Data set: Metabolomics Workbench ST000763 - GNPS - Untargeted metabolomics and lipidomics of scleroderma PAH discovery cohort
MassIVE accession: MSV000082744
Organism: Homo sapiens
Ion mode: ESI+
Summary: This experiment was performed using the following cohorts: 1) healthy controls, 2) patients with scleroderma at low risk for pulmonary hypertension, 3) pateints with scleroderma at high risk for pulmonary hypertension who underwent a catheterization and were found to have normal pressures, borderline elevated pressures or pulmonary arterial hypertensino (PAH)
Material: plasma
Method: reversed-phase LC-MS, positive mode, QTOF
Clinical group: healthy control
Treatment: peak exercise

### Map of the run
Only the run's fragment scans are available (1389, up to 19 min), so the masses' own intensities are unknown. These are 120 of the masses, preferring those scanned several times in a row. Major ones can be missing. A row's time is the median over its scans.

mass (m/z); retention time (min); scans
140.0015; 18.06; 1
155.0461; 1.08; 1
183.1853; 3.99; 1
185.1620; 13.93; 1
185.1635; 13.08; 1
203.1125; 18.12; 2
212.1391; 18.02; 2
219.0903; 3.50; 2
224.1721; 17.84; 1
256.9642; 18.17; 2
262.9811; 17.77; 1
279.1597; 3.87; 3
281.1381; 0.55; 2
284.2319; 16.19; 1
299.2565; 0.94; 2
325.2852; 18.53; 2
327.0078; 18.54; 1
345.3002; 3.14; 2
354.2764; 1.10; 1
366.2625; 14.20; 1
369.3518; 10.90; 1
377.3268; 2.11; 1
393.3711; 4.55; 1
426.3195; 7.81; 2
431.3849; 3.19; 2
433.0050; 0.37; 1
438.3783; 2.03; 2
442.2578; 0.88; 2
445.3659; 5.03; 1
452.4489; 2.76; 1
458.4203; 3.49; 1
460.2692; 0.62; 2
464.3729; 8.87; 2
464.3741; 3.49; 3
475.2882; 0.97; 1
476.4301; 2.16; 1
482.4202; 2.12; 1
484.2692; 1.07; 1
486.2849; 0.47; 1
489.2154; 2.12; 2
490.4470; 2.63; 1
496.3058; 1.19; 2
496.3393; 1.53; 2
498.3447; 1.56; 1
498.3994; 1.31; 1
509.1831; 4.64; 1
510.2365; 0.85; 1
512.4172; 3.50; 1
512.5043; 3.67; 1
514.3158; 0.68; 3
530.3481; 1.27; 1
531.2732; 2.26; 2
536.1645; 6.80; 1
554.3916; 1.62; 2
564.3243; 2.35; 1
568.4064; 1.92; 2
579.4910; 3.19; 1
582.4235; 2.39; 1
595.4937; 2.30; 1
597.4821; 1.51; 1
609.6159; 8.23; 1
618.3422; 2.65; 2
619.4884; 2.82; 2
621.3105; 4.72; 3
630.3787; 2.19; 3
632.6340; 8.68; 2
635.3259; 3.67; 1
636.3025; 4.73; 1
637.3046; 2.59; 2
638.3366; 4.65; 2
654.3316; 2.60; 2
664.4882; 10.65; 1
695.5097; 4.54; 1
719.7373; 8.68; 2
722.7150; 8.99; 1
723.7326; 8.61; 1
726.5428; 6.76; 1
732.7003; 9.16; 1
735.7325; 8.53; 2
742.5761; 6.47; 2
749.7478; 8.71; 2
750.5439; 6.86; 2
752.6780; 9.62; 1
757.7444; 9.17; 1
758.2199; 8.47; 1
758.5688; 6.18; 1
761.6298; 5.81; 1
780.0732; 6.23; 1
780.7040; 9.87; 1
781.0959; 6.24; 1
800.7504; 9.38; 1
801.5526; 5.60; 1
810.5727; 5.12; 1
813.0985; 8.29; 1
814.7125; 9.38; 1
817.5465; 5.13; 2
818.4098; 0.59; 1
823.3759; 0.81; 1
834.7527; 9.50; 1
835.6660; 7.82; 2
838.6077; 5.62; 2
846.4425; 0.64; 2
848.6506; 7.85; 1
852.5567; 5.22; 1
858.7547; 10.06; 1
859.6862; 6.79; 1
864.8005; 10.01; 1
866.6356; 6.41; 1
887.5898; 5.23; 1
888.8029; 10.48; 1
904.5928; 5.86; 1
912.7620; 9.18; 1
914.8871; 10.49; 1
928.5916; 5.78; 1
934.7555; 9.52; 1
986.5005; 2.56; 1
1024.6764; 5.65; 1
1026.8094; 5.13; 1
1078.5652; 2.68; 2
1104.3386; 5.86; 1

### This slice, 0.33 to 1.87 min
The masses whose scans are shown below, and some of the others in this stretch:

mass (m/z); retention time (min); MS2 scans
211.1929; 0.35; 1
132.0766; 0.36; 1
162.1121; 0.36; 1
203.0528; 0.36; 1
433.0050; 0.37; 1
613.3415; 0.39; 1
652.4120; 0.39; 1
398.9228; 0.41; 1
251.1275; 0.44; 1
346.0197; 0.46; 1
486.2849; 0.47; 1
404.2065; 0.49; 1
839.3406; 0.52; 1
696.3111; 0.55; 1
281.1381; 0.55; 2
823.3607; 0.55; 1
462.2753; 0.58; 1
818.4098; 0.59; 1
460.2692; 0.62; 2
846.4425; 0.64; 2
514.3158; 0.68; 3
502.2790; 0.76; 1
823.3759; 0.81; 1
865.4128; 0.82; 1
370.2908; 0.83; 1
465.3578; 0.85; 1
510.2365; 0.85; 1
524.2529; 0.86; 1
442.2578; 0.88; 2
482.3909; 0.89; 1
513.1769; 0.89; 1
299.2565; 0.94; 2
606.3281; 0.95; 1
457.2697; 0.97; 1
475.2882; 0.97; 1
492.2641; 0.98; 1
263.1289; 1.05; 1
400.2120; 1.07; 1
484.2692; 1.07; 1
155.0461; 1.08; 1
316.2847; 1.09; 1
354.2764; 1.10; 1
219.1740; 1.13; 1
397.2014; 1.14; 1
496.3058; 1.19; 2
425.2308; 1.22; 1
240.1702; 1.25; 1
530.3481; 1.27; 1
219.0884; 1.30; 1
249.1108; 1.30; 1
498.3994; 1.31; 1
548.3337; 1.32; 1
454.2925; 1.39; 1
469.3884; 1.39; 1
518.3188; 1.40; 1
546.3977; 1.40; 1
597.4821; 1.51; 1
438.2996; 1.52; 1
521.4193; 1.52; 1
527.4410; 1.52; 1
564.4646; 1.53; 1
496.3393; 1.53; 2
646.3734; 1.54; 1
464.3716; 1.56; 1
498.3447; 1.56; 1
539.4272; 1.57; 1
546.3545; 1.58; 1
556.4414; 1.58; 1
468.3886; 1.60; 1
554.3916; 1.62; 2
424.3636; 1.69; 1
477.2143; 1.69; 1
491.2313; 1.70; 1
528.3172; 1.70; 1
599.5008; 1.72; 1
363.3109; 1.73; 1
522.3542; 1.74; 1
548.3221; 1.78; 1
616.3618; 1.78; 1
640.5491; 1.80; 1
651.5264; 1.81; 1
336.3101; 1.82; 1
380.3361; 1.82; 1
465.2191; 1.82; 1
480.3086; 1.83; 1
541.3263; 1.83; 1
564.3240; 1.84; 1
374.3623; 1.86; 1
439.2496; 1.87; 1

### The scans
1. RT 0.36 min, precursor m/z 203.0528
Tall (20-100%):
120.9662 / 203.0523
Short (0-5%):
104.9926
Ion formula probably C7H8N4NaO2+. This ion alone may not settle the call.

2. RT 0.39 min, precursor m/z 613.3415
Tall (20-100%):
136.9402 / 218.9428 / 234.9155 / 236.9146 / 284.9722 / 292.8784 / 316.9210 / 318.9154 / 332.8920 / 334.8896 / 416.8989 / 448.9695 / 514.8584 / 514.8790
Ion formula probably C26H54NaO14+. This ion alone may not settle the call.

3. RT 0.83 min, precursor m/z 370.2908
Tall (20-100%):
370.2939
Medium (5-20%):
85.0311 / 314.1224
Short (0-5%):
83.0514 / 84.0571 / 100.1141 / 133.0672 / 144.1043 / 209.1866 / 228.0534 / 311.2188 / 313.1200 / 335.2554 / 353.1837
Mass differences fit H2O + NH3 to 335.2554, C3H9N to 311.2188.

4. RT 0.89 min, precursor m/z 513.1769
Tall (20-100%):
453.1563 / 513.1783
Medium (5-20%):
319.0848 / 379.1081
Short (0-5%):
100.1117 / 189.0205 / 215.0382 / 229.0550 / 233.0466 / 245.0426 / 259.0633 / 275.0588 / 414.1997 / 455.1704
Mass differences fit C2H4O2 to 453.1563. Low-mass fragments fit 100.1117 C6H14N+.

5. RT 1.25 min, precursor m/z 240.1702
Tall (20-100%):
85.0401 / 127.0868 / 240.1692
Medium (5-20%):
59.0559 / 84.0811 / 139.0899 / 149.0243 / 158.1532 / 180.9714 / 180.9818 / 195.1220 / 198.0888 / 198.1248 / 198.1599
Mass differences fit C2H2O to 198.1599. Low-mass fragments fit 127.0868 C6H11N2O+, 85.0401 C3H5N2O+, 84.0811 C5H10N+. Ranked ion formulas (unconfirmed): C12H22N3O2+, score 0.44.

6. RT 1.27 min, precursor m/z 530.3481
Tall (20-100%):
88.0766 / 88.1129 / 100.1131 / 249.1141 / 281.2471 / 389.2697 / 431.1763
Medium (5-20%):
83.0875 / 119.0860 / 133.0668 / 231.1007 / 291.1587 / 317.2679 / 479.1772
Low-mass fragments fit 119.0860 C9H11+, 88.1129 C5H14N+, 88.0766 C4H10NO+.

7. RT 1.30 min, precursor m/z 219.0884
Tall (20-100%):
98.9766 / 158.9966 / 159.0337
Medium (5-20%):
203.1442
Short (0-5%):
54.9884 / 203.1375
Likely metal adduct ion. Estimated probability 0.71.

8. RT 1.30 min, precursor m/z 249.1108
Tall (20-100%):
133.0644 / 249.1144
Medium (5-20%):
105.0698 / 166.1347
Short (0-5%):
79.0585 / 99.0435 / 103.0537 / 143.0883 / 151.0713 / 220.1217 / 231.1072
Low-mass fragments fit 105.0698 C8H9+. Ranked ion formulas (unconfirmed): C14H17O4+, score 0.32.

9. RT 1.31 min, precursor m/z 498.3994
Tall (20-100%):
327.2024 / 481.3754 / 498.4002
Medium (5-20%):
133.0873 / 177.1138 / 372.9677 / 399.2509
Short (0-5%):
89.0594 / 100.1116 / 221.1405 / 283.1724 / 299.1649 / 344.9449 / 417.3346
C25H56NO8+; most likely C25H52O8 as [M+NH4]+. No structure assigned. Estimated probability 0.74.
Assigned peaks:
- 498.4002: precursor
- 481.3754: C25H53O8+ loss of NH3
- 327.2024: C14H31O8+ loss of C11H25N
- 89.0594: C4H9O2+
Ranked candidates for C25H52O8 [M+NH4]+:
- CCCCCCCCCC(C)OCCOCCOCCOCCOCCOCCOCCO (in silico), p=13%
- CCCCCCCCCCCOCCOCCOCCOCCOCCOCCOCCO, p=12%
- something else, p=75%

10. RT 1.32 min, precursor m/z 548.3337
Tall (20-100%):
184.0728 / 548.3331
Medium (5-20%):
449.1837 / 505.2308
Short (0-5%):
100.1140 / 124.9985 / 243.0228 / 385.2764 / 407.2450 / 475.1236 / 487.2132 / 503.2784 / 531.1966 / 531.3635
Ion formula probably C27H51NO8P+. Estimated probability 0.82.
Assigned peaks:
- 548.3331: precursor
- 184.0728: C5H15NO4P+

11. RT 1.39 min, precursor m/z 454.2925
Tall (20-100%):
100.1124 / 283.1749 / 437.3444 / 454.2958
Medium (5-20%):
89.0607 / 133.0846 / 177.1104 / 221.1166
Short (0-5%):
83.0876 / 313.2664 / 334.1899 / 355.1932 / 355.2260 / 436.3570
Tentatively the lipid LPE 16:0 (C21H44NO7P, [M+H]+). This scan alone may not settle the call. Estimated probability 0.62.
Assigned peaks:
- 454.2958: precursor
- 355.2260: C16H36O6P+ loss of C5H9NO
- 221.1166: C13H17O3+
- 100.1124: C6H14N+
- 89.0607: C4H9O2+

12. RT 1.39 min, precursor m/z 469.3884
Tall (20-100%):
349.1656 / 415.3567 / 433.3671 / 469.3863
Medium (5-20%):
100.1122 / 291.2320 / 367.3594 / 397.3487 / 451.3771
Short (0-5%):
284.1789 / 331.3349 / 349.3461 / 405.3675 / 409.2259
Ion formula probably C28H53O5+. This scan alone may not settle the call. Estimated probability 0.77.
Assigned peaks:
- 469.3863: precursor
- 451.3771: C28H51O4+ loss of H2O
- 433.3671: C28H49O3+ loss of 2 H2O
- 415.3567: C28H47O2+ loss of 3 H2O
- 397.3487: C28H45O+
- 349.3461: C24H45O+ loss of C4H8O4
- 331.3349: C24H43+ loss of C4H10O5

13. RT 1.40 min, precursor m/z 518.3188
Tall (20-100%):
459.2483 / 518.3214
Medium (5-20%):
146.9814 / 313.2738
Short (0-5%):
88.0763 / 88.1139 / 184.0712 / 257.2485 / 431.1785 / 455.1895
Tentatively the lipid LPC 16:0 (C24H50NO7P, [M+Na]+). Estimated probability 0.62.
Assigned peaks:
- 518.3214: precursor
- 459.2483: C21H41NaO7P+ loss of C3H9N
- 313.2738: C19H37O3+
- 146.9814: C2H5NaO4P+
- 88.0763: C4H10NO+

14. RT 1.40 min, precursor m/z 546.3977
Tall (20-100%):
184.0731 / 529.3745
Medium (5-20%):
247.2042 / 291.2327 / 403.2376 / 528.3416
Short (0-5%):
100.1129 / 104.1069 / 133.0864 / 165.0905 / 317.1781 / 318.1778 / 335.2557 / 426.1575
No confident match or formula.

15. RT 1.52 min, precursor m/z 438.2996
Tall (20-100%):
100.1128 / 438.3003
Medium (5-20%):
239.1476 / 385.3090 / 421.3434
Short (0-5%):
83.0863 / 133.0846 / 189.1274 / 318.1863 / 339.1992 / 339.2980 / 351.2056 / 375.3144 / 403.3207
Low-mass fragments fit 100.1128 C6H14N+, 83.0863 C6H11+.

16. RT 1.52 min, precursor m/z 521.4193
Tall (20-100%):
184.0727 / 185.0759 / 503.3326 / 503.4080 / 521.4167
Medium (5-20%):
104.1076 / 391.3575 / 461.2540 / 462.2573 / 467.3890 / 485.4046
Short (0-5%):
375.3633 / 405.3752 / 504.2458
Mass differences fit H2O to 503.4080, 3 H2O to 467.3890. Low-mass fragments fit 104.1076 C5H14NO+. Often a marker: 104.1076 (choline); isomers are possible.

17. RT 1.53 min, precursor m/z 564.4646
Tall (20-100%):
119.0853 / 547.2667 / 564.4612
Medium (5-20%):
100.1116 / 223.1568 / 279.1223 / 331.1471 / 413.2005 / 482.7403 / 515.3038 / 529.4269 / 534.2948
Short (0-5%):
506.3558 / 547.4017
Low-mass fragments fit 119.0853 C9H11+, 100.1116 C6H14N+.

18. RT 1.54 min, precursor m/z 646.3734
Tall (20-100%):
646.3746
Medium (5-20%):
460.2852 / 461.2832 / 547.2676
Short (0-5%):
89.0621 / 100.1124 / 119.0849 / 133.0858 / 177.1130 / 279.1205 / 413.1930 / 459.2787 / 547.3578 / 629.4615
Low-mass fragments fit 119.0849 C9H11+, 100.1124 C6H14N+.

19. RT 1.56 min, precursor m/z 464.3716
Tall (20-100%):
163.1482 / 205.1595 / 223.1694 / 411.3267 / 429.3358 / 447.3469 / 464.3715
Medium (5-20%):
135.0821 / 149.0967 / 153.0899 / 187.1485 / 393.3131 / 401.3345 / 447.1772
C28H50NO4+; most likely C28H46O4 as [M+NH4]+. No structure assigned. Estimated probability 0.77.
Assigned peaks:
- 464.3715: precursor
- 447.3469: C28H47O4+ loss of NH3
- 429.3358: C28H45O3+ loss of H2O + NH3
- 411.3267: C28H43O2+ loss of 2 H2O + NH3
- 223.1694: C14H23O2+
- 205.1595: C14H21O+
- 187.1485: C14H19+
- 163.1482: C12H19+
- 149.0967: C10H13O+

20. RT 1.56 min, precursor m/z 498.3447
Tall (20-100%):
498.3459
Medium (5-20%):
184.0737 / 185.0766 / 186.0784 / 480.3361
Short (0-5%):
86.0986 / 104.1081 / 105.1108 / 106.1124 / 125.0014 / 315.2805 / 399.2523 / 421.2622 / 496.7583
Ion formula probably C24H51NO7P+. What was isolated is the M+2 isotope of that ion.

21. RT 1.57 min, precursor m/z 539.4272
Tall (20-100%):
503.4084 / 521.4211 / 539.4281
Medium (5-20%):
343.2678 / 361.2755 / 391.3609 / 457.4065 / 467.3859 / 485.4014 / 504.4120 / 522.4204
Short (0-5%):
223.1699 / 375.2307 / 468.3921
C32H59O6+; most likely C32H58O6 as [M+H]+. No structure assigned. Estimated probability 0.72.
Assigned peaks:
- 539.4281: precursor
- 521.4211: C32H57O5+ loss of H2O
- 503.4084: C32H55O4+ loss of 2 H2O
- 485.4014: C32H53O3+ loss of 3 H2O
- 467.3859: C32H51O2+
- 457.4065: C31H53O2+
- 223.1699: C14H23O2+
Ranked candidates for C32H58O6 [M+H]+:
- 13,20-dioxodotriacontanedioic acid, O=C(O)CCCCCCCCCCCC(=O)CCCCCCC(=O)CCCCCCCCCCCC(=O)O, p=11%
- something else, p=89%

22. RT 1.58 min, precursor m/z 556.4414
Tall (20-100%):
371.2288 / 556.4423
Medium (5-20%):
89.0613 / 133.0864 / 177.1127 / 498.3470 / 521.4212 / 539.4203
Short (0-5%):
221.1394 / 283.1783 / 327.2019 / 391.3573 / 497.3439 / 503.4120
Tentatively Octaethylene glycol monododecyl ether, CCCCCCCCCCCCOCCOCCOCCOCCOCCOCCOCCOCCO or a related isomer (C28H58O9, [M+NH4]+). Estimated probability 0.60. Class: Organooxygen compounds.
Assigned peaks:
- 556.4423: precursor
- 371.2288: C16H35O9+ loss of C12H27N
- 327.2019: C14H31O8+
- 221.1394: C10H21O5+
- 177.1127: C8H17O4+
- 133.0864: C6H13O3+

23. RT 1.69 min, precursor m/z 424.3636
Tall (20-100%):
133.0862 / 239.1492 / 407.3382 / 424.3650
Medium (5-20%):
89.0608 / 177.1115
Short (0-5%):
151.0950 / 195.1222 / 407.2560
Likely Laureth-5, CCCCCCCCCCCCOCCOCCOCCOCCOCCO or a close isomer (C22H46O6, [M+NH4]+). Estimated probability 0.78.
Assigned peaks:
- 424.3650: precursor
- 407.3382: C22H47O6+ loss of NH3
- 239.1492: C10H23O6+ loss of C12H27N

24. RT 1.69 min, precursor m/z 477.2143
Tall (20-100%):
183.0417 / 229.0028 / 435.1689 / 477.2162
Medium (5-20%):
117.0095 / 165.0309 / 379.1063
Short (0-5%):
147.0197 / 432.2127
Ion formula probably C22H39O7P2+. Estimated probability 0.74.
Assigned peaks:
- 477.2162: precursor
- 435.1689: C19H33O7P2+ loss of C3H6
- 379.1063: C15H25O7P2+ loss of C7H14
- 229.0028: C5H11O6P2+
- 165.0309: C5H10O4P+

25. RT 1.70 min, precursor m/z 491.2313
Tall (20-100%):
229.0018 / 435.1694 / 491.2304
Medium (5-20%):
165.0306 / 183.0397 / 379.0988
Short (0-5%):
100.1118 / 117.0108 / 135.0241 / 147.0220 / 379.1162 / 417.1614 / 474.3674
Ion formula probably C23H41O7P2+. Estimated probability 0.59.
Assigned peaks:
- 491.2304: precursor
- 435.1694: C19H33O7P2+ loss of C4H8
- 229.0018: C5H11O6P2+
- 165.0306: C5H10O4P+

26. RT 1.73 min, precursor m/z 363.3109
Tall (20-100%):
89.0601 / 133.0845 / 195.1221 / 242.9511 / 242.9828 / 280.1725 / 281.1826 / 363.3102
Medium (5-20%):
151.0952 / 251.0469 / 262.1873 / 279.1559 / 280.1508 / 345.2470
Tentatively 3,6,9,12-Tetraoxatetracosan-1-ol, CCCCCCCCCCCCOCCOCCOCCOCCO or a related isomer (C20H42O5, [M+H]+). Estimated probability 0.59.
Assigned peaks:
- 363.3102: precursor
- 195.1221: C8H19O5+ loss of C12H24
Ranked candidates for C20H42O5 [M+H]+:
- 3,6,9,12-Tetraoxatetracosan-1-ol, CCCCCCCCCCCCOCCOCCOCCOCCO, p=44%
- 2-[2-[2-(2-dodecan-5-yloxyethoxy)ethoxy]ethoxy]ethanol, CCCCCCCC(CCCC)OCCOCCOCCOCCO, p=4%
- 2-[2-[2-[2-(3-methylundecoxy)ethoxy]ethoxy]ethoxy]ethanol, CCCCCCCCC(C)CCOCCOCCOCCOCCO, p=4%
- 2-[2-[2-[2-(2-methylundecoxy)ethoxy]ethoxy]ethoxy]ethanol, CCCCCCCCCC(C)COCCOCCOCCOCCO, p=3%
- 2-[2-[2-(2-dodecan-2-yloxyethoxy)ethoxy]ethoxy]ethanol, CCCCCCCCCCC(C)OCCOCCOCCOCCO, p=3%
- something else, p=42%

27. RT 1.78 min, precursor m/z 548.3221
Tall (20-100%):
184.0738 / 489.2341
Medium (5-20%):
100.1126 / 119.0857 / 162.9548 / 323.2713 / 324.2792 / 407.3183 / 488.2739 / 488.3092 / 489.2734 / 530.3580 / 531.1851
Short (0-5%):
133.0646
Low-mass fragments fit 119.0857 C9H11+, 100.1126 C6H14N+.

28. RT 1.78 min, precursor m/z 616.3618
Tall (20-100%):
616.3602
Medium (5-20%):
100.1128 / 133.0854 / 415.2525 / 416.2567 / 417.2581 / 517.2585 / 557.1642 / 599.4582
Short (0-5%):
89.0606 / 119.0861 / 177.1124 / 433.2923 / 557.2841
Low-mass fragments fit 119.0861 C9H11+, 100.1128 C6H14N+, 89.0606 C4H9O2+. Often a marker: 89.0606 (polyethylene glycol unit); isomers are possible.

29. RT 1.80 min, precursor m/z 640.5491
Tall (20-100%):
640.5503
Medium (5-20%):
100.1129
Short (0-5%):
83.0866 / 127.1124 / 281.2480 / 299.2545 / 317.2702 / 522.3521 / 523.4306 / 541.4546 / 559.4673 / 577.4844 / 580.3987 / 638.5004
Ranked ion formulas (unconfirmed): C38H74NO6+, score 0.65. If C38H74NO6+: assigned ions: 577.4844 C36H65O5+, 317.2702 C18H37O4+, 281.2480 C18H33O2+.

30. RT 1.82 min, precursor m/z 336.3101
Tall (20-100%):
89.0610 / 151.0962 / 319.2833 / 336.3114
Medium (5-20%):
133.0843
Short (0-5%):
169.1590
Likely Triethylene Glycol Monododecyl Ether, CCCCCCCCCCCCOCCOCCOCCO or a close isomer (C18H38O4, [M+NH4]+). Estimated probability 0.80. Class: Organooxygen compounds.
Assigned peaks:
- 336.3114: precursor
- 319.2833: C18H39O4+ loss of NH3
- 151.0962: C6H15O4+ loss of C12H27N

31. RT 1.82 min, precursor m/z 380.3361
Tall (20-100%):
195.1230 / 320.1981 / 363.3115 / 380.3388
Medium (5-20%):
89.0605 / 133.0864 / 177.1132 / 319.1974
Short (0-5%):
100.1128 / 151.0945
Likely 3,6,9,12-Tetraoxatetracosan-1-ol, CCCCCCCCCCCCOCCOCCOCCOCCO or a close isomer (C20H42O5, [M+NH4]+). Estimated probability 0.76.
Assigned peaks:
- 380.3388: precursor
- 363.3115: C20H43O5+ loss of NH3
- 195.1230: C8H19O5+ loss of C12H27N

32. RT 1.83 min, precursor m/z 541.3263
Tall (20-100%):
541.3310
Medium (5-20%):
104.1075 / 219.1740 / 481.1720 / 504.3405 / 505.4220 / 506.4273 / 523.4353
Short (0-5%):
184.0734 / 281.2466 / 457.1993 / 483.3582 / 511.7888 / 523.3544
Low-mass fragments fit 104.1075 C5H14NO+. Often a marker: 104.1075 (choline); isomers are possible.

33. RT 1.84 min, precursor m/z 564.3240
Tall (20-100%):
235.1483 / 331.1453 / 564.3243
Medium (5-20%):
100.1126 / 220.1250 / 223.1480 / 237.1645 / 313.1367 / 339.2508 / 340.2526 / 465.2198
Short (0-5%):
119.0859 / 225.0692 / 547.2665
Low-mass fragments fit 100.1126 C6H14N+.

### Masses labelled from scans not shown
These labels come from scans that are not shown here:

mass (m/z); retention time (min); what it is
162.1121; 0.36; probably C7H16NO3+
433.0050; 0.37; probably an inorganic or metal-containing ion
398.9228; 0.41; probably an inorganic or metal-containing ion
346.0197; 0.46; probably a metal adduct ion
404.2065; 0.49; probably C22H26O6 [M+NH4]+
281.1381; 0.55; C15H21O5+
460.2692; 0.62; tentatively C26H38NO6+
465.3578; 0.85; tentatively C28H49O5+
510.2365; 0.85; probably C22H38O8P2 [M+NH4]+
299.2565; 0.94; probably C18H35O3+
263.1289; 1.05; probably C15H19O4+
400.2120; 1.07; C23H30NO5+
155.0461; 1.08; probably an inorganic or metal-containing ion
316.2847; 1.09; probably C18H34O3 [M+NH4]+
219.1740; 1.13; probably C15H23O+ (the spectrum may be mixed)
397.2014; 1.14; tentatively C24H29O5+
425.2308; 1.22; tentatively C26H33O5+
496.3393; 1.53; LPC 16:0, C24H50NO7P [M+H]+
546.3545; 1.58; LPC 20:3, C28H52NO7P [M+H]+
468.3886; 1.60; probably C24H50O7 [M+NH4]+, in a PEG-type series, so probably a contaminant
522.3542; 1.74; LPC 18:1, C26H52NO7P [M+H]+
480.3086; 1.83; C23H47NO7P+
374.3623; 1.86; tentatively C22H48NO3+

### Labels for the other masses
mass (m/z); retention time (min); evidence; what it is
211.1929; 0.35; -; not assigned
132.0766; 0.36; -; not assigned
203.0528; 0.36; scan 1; tentatively C7H8N4NaO2+
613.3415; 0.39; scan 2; tentatively C26H54NaO14+
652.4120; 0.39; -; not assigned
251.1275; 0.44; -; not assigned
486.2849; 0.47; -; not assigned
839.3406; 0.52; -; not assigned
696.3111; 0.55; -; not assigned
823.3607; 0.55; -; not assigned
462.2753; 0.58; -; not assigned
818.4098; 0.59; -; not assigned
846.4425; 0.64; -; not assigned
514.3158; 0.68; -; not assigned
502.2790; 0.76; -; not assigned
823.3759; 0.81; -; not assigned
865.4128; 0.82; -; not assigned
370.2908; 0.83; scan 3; not assigned
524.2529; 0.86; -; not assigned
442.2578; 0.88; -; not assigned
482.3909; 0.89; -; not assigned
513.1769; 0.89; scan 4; not assigned
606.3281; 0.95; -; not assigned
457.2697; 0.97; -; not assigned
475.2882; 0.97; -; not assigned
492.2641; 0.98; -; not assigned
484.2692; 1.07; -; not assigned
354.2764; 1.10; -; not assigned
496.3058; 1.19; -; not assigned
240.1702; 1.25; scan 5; not assigned
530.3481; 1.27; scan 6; not assigned
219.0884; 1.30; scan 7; probably a metal adduct ion
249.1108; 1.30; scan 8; not assigned
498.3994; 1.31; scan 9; probably C25H52O8 [M+NH4]+
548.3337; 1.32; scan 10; tentatively C27H51NO8P+
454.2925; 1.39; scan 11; tentatively LPE 16:0, C21H44NO7P [M+H]+
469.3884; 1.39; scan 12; tentatively C28H53O5+
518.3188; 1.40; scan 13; tentatively LPC 16:0, C24H50NO7P [M+Na]+
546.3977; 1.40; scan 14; not assigned
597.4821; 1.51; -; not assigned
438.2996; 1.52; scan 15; not assigned
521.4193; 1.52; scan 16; not assigned
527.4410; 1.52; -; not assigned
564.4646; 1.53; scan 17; not assigned
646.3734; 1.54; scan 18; not assigned
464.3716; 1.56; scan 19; probably C28H46O4 [M+NH4]+
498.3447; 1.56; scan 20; perhaps an isotope peak of C24H51NO7P+
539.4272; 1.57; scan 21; probably C32H58O6 [M+H]+
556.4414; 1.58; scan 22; tentatively Octaethylene glycol monododecyl ether or an isomer, C28H58O9 [M+NH4]+, usually a lab contaminant
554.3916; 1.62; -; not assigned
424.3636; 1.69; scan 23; likely Laureth-5 or an isomer, C22H46O6 [M+NH4]+, usually a lab contaminant
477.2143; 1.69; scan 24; tentatively C22H39O7P2+
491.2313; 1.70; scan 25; tentatively C23H41O7P2+
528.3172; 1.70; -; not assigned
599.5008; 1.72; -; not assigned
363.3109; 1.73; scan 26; tentatively 3,6,9,12-Tetraoxatetracosan-1-ol or an isomer, C20H42O5 [M+H]+, usually a lab contaminant
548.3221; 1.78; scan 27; not assigned
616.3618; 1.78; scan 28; not assigned
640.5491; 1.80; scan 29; not assigned
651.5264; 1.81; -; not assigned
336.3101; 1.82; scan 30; likely Triethylene Glycol Monododecyl Ether or an isomer, C18H38O4 [M+NH4]+, usually a lab contaminant
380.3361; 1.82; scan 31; likely 3,6,9,12-Tetraoxatetracosan-1-ol or an isomer, C20H42O5 [M+NH4]+, usually a lab contaminant
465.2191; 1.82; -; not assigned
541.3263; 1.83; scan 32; not assigned
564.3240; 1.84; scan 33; not assigned
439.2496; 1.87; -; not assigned